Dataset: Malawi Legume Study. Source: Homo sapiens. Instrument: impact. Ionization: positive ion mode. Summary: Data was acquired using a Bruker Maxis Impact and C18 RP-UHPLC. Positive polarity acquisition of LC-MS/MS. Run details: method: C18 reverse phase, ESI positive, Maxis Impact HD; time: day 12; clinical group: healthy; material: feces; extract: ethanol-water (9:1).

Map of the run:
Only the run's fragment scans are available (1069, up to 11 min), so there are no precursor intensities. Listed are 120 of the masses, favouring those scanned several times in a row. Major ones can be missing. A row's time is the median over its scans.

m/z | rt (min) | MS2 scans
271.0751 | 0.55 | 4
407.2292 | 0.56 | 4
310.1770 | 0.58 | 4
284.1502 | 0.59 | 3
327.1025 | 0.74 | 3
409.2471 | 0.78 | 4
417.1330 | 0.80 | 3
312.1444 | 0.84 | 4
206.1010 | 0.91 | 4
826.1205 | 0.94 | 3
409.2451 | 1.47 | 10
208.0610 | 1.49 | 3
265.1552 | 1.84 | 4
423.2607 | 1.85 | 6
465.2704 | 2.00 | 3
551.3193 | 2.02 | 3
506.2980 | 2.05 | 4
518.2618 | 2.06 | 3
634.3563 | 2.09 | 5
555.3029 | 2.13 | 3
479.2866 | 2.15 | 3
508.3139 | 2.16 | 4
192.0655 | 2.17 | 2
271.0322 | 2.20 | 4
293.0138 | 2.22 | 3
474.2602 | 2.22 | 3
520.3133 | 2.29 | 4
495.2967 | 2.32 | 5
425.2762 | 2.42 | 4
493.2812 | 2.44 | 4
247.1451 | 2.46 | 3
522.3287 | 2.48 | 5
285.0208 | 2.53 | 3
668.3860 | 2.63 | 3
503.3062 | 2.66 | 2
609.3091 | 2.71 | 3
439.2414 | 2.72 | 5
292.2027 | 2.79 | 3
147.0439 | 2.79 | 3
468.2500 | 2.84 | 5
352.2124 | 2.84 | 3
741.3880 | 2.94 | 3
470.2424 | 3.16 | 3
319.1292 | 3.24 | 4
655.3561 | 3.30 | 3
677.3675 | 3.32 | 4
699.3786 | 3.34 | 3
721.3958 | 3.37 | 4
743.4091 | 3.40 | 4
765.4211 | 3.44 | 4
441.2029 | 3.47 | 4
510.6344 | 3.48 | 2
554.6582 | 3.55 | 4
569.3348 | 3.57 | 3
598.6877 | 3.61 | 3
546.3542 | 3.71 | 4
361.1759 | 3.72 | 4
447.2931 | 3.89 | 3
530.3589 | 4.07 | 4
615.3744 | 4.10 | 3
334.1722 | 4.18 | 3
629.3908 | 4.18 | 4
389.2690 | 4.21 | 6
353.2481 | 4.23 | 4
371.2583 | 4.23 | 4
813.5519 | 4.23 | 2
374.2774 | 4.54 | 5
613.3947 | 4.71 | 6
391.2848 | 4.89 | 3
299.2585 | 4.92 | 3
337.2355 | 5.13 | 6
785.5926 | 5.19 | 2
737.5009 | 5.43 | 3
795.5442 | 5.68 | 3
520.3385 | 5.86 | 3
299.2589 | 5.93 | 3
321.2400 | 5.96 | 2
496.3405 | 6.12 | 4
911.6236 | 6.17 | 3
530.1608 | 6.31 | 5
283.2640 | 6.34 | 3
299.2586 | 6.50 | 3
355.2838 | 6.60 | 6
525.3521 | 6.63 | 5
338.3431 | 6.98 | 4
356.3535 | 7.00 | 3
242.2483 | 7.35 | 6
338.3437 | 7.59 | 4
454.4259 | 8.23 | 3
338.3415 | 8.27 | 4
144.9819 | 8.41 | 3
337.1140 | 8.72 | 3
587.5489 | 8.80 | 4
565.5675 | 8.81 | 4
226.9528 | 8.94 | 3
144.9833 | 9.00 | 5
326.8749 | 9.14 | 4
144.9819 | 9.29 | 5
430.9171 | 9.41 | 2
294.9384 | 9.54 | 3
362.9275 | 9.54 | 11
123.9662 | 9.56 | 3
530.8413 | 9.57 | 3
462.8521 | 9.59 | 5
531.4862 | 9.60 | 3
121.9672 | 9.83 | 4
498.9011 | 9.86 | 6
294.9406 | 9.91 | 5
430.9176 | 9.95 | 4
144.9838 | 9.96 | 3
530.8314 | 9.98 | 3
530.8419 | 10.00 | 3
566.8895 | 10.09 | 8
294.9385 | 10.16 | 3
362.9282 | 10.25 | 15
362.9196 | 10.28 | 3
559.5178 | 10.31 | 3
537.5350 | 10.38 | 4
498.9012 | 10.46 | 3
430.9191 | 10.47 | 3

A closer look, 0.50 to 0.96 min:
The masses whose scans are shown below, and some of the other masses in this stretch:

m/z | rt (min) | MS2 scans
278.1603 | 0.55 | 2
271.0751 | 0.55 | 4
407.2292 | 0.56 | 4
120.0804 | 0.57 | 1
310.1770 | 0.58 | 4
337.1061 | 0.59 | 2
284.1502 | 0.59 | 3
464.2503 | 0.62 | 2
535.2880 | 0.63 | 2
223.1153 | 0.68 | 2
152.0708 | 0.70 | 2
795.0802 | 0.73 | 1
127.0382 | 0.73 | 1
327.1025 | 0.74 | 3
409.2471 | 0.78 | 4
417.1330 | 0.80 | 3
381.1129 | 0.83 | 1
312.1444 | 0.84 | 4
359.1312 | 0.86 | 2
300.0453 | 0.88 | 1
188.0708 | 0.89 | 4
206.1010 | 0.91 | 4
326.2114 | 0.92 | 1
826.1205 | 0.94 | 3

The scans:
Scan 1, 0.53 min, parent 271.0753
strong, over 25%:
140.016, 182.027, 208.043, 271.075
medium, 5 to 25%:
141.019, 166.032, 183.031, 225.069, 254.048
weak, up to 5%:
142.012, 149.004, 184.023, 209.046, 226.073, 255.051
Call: Likely 3-(Cystein-S-yl)paracetamol, CC(=O)Nc1ccc(O)c(SCC(N)C(=O)O)c1 (C11H14N2O4S, [M+H]+).
Ranked candidates for C11H14N2O4S [M+H]+:
- 76% 3-(Cystein-S-yl)paracetamol, CC(=O)Nc1ccc(O)c(SCC(N)C(=O)O)c1
- 24% none of these

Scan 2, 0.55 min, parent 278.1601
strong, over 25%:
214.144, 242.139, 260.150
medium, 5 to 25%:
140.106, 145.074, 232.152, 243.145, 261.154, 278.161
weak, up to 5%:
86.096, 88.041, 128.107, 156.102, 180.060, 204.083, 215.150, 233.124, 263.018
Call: Fragment formulas: 260.150 C12H22NO5+, 242.139 C12H20NO4+, 214.144 C11H20NO3+. Ion C12H24NO6+, likely [M+H]+ of C12H23NO6; structure open.

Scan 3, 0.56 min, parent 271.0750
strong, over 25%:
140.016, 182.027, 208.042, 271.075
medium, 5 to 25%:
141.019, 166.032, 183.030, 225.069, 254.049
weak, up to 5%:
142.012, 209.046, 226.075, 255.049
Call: Assigned product ions: 254.049 C11H12NO4S+, 225.069 C10H13N2O2S+, 208.042 C10H10NO2S+, 182.027 C8H8NO2S+, 166.032 C8H8NOS+, 140.016 C6H6NOS+. Likely 3-(Cystein-S-yl)paracetamol, CC(=O)Nc1ccc(O)c(SCC(N)C(=O)O)c1 (C11H14N2O4S, [M+H]+).
Ranked candidates for C11H14N2O4S [M+H]+:
- 76% 3-(Cystein-S-yl)paracetamol, CC(=O)Nc1ccc(O)c(SCC(N)C(=O)O)c1
- 24% none of these

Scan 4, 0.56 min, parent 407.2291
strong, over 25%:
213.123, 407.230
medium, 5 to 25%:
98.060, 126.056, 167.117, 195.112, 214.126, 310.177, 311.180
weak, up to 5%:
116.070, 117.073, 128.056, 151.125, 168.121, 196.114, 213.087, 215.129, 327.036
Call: Assigned ions: 310.177 C15H24N3O4+, 213.123 C10H17N2O3+. Ion C20H31N4O5+, likely [M+H]+ of C20H30N4O5; structure open.
Ranked candidates for C20H30N4O5 [M+H]+:
- 22% O=C(O)C1CCCN1C(=O)C1CCCN1C(=O)C1CCCN1C(=O)C1CCCN1 (in silico)
- 4% O=C(OC(=O)C1CCCN1C(=O)C1CCCN1)C1CCCN1C(=O)C1CCCN1
- 74% none of these

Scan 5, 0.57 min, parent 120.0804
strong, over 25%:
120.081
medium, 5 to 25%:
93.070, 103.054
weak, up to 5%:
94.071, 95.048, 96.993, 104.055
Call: Assigned product ions: 103.054 C8H7+, 93.070 C7H9+. Composition C8H10N+; not identified further.

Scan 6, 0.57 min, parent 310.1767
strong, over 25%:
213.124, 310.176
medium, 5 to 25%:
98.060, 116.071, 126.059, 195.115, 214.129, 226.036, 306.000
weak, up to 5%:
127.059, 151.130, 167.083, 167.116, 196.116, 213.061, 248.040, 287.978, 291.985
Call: Ion C15H24N3O4+, likely [M+H]+ of C15H23N3O4; structure open. This scan alone may not settle the call.
Ranked candidates for C15H23N3O4 [M+H]+:
- 14% Pro-Pro-Pro, O=C(O)C1CCCN1C(=O)C1CCCN1C(=O)C1CCCN1
- 86% none of these

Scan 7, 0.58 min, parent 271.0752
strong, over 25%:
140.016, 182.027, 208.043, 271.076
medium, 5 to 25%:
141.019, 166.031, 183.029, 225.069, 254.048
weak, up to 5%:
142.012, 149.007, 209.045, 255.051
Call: Fragment formulas: 208.043 C10H10NO2S+, 182.027 C8H8NO2S+, 140.016 C6H6NOS+. Likely 3-(Cystein-S-yl)paracetamol, CC(=O)Nc1ccc(O)c(SCC(N)C(=O)O)c1 (C11H14N2O4S, [M+H]+).
Ranked candidates for C11H14N2O4S [M+H]+:
- 76% 3-(Cystein-S-yl)paracetamol, CC(=O)Nc1ccc(O)c(SCC(N)C(=O)O)c1
- 24% none of these

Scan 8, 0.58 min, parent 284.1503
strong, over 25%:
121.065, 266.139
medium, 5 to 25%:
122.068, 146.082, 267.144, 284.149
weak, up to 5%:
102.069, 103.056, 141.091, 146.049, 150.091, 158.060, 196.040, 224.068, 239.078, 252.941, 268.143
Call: Assigned product ions: 266.139 C14H20NO4+, 146.082 C6H12NO3+, 121.065 C8H9O+. Ion C14H22NO5+, likely [M+H]+ of C14H21NO5; structure open.

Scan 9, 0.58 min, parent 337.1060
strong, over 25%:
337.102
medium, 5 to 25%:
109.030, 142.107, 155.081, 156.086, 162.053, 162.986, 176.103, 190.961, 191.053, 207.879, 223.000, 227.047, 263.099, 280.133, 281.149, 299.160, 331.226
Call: Composition C18H18NaO5+; not identified further. This ion alone may not settle the call.

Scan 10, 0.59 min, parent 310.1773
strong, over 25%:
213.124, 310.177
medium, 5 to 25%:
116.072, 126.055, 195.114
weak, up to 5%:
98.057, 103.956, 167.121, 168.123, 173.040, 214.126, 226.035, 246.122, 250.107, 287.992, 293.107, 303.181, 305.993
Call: [M+H]+ of C15H23N3O4; probably Pro-Pro-Pro, O=C(O)C1CCCN1C(=O)C1CCCN1C(=O)C1CCCN1 or a near isomer.

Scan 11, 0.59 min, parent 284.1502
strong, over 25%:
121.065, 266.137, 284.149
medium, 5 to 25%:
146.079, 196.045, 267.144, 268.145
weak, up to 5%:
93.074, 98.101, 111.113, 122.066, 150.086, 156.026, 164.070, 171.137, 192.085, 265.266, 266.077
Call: Ion C14H22NO5+, likely [M+H]+ of C14H21NO5; structure open. This scan alone may not settle the call.
Ranked candidates for C14H21NO5 [M+H]+:
- 10% 3,4,5,6-tetrahydroxy-2-(2-phenylethylamino)hexanal, O=CC(NCCc1ccccc1)C(O)C(O)C(O)CO
- 4% OCC1OC(O)(CNCCc2ccccc2)C(O)C1O (in silico)
- 4% OC1COC(O)(CNCCc2ccccc2)C(O)C1O (in silico)
- 82% none of these

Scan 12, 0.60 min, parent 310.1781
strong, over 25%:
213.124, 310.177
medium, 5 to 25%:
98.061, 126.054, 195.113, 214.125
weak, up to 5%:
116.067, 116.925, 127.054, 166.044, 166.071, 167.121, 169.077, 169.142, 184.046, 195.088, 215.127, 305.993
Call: Assigned product ions: 213.124 C10H17N2O3+, 195.113 C10H15N2O2+, 98.061 C5H8NO+. [M+H]+ of C15H23N3O4; probably Pro-Pro-Pro, O=C(O)C1CCCN1C(=O)C1CCCN1C(=O)C1CCCN1 or a near isomer.

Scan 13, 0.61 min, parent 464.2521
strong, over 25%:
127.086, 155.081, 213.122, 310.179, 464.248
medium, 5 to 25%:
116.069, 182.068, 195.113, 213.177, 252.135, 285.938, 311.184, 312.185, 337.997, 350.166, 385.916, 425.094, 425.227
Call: Fragment formulas: 252.135 C12H18N3O3+, 195.113 C10H15N2O2+. Tentative composition C22H34N5O6+.
Ranked candidates for C22H33N5O6 [M+H]+:
- 39% NCC(=O)N1CCCC1C(=O)N1CCCC1C(=O)N1CCCC1C(=O)N1CCCC1C(=O)O
- 61% none of these

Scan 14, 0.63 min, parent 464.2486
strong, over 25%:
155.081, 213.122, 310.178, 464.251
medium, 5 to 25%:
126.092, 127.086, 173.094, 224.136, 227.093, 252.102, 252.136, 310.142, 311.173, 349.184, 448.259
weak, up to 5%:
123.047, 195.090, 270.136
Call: Peaks explained: 310.178 C15H24N3O4+, 155.081 C7H11N2O2+. Tentative composition C22H34N5O6+.
Ranked candidates for C22H33N5O6 [M+H]+:
- 22% NCC(=O)N1CCCC1C(=O)N1CCCC1C(=O)N1CCCC1C(=O)N1CCCC1C(=O)O
- 78% none of these

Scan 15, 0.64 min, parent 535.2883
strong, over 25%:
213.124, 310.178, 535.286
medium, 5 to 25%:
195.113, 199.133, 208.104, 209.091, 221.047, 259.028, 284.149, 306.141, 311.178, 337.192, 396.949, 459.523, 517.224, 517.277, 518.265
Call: Assigned ions: 517.277 C25H37N6O6+, 306.141 C10H20N5O6+, 213.124 C10H17N2O3+. Tentative composition C25H39N6O7+.

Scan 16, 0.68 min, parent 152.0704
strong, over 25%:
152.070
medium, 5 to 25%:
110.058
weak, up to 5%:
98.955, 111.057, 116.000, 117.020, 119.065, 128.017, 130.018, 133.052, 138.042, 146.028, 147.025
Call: Composition C8H10NO2+; not identified further.

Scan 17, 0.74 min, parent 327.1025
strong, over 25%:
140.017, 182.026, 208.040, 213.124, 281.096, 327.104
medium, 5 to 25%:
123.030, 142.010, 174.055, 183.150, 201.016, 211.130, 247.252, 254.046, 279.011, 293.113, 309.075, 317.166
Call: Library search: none. Tentative formulas, best first: C14H19N2O5S+, score 0.24. Losses from the precursor: CH2O2 to 281.096.

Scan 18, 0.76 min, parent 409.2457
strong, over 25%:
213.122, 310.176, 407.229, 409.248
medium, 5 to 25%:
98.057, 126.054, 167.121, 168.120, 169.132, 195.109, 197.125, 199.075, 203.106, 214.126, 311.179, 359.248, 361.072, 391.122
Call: Assigned product ions: 310.176 C15H24N3O4+, 213.122 C10H17N2O3+. Ion C20H33N4O5+, likely [M+H]+ of C20H32N4O5; structure open.
Ranked candidates for C20H32N4O5 [M+H]+:
- 18% CC(C)C(N)C(=O)N1CCCC1C(=O)N1CCCC1C(=O)N1CCCC1C(=O)O (in silico)
- 82% none of these

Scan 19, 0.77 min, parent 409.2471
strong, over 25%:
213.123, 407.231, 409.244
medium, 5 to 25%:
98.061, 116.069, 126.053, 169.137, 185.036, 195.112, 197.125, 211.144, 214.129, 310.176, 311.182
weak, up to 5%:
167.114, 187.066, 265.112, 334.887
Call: Fragments: 310.176 C15H24N3O4+, 213.123 C10H17N2O3+, 195.112 C10H15N2O2+. Ion C20H33N4O5+, likely [M+H]+ of C20H32N4O5; structure open.

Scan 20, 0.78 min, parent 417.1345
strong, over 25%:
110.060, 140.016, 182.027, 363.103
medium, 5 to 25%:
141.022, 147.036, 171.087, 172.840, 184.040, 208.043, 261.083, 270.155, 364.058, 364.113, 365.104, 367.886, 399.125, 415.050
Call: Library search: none. No confident formula. Losses from the precursor: 3 H2O to 363.103.

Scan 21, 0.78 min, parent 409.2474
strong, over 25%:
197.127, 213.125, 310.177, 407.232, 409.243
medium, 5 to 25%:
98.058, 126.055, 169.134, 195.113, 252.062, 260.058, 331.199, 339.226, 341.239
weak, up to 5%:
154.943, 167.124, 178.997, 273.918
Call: Fragments: 339.226 C18H31N2O4+, 310.177 C15H24N3O4+, 252.062 C10H10N3O5+, 195.113 C10H15N2O2+, 169.134 C9H17N2O+, 126.055 C6H8NO2+. Ion C20H33N4O5+, likely [M+H]+ of C20H32N4O5; structure open.
Ranked candidates for C20H32N4O5 [M+H]+:
- 18% CC(C)C(N)C(=O)N1CCCC1C(=O)N1CCCC1C(=O)N1CCCC1C(=O)O (in silico)
- 82% none of these

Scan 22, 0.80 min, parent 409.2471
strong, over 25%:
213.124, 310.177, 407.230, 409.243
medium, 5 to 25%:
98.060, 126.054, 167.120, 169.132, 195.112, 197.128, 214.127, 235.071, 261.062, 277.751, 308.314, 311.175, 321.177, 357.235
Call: Fragment formulas: 310.177 C15H24N3O4+, 213.124 C10H17N2O3+. Ion C20H33N4O5+, likely [M+H]+ of C20H32N4O5; structure open.
Ranked candidates for C20H32N4O5 [M+H]+:
- 18% CC(C)C(N)C(=O)N1CCCC1C(=O)N1CCCC1C(=O)N1CCCC1C(=O)O (in silico)
- 82% none of these

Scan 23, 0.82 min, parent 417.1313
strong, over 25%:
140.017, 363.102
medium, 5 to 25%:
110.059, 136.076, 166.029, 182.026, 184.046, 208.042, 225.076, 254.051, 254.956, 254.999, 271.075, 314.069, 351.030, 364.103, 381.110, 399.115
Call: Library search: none. No confident formula. Losses from the precursor: 2 H2O to 381.110, 3 H2O to 363.102.

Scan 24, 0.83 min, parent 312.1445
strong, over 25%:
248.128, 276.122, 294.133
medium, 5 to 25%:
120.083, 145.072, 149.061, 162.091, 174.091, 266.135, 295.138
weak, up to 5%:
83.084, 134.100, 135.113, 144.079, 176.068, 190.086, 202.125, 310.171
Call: Fragments: 294.133 C15H20NO5+, 276.122 C15H18NO4+, 248.128 C14H18NO3+, 174.091 C11H12NO+, 162.091 C10H12NO+. Ion C15H22NO6+, likely [M+H]+ of C15H21NO6; structure open.
Ranked candidates for C15H21NO6 [M+H]+:
- 14% CC1OC(O)(CNC(Cc2ccccc2)C(=O)O)C(O)C1O (in silico)
- 3% CC1OC(O)C(NC(Cc2ccccc2)C(=O)O)C(O)C1O (in silico)
- 83% none of these

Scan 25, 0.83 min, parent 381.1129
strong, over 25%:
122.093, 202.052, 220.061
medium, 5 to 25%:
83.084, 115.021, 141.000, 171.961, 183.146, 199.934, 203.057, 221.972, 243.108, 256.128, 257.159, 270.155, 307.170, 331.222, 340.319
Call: Assigned product ions: 220.061 C11H10NO4+, 202.052 C8H12NO3S+. Tentative composition C17H21N2O6S+.

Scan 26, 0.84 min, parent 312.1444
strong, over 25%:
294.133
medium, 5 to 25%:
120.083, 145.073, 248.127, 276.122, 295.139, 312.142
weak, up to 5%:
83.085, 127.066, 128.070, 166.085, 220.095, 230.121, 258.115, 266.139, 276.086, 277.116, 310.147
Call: Assigned ions: 294.133 C15H20NO5+, 276.122 C15H18NO4+, 266.139 C14H20NO4+, 248.127 C14H18NO3+, 83.085 C6H11+. Ion C15H22NO6+, likely [M+H]+ of C15H21NO6; structure open.

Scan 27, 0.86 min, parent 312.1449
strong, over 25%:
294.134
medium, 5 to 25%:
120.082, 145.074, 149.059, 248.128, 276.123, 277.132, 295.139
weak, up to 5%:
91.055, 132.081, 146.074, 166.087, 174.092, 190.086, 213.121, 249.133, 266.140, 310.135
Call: Fragments: 294.134 C15H20NO5+, 276.123 C15H18NO4+, 248.128 C14H18NO3+, 149.059 C9H9O2+, 120.082 C8H10N+. Ion C15H22NO6+, likely [M+H]+ of C15H21NO6; structure open.
Ranked candidates for C15H21NO6 [M+H]+:
- 14% CC1OC(O)(CNC(Cc2ccccc2)C(=O)O)C(O)C1O (in silico)
- 3% CC1OC(O)C(NC(Cc2ccccc2)C(=O)O)C(O)C1O (in silico)
- 83% none of these

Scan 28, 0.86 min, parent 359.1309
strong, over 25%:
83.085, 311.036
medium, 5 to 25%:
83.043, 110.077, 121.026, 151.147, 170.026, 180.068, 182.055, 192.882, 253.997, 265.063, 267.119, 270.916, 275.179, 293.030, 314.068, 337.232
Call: Tentative composition C12H27N2O6S2+. This ion alone may not settle the call.

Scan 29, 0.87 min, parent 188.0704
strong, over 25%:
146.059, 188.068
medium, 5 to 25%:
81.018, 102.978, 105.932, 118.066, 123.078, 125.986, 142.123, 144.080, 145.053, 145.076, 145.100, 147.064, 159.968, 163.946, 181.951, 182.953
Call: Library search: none. No confident formula. Losses from the precursor: C2H2O to 146.059, CO2 to 144.080. Small ions: 118.066 C8H8N+.

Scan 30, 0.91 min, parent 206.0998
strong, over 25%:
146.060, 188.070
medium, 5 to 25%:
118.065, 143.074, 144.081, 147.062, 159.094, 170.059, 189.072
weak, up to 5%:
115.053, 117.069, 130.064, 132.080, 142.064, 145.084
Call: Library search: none. No confident formula. Small ions: 144.081 C10H10N+, 118.065 C8H8N+.

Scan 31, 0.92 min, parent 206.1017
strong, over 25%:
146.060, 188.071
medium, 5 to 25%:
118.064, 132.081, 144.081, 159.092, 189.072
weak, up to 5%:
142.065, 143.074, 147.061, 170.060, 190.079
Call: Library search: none. No confident formula. Small ions: 144.081 C10H10N+, 132.081 C9H10N+.

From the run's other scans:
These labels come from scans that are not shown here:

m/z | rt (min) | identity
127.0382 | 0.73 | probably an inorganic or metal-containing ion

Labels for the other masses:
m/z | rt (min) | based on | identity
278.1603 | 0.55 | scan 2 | probably C12H23NO6 [M+H]+
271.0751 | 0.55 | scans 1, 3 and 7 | likely 3-(Cystein-S-yl)paracetamol, C11H14N2O4S [M+H]+
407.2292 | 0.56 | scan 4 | probably C20H30N4O5 [M+H]+
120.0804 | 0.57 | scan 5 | C8H10N+
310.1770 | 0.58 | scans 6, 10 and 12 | likely Pro-Pro-Pro or an isomer, C15H23N3O4 [M+H]+
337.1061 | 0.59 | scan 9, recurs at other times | probably C18H18NaO5+ (perhaps background, or a peak's tail)
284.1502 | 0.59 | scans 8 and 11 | probably C14H21NO5 [M+H]+
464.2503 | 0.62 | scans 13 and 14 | tentatively C22H34N5O6+
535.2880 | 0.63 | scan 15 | tentatively C25H39N6O7+
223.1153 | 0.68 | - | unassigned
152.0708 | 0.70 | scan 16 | probably C8H10NO2+
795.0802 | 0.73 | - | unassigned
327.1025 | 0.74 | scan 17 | unassigned
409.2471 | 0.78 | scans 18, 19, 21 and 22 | probably C20H32N4O5 [M+H]+
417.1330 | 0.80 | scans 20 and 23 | unassigned
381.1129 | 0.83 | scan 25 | tentatively C17H21N2O6S+
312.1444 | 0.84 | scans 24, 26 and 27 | probably C15H21NO6 [M+H]+
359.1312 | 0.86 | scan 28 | tentatively C12H27N2O6S2+
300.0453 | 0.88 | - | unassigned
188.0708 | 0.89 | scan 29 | unassigned
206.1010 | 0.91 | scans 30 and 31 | unassigned
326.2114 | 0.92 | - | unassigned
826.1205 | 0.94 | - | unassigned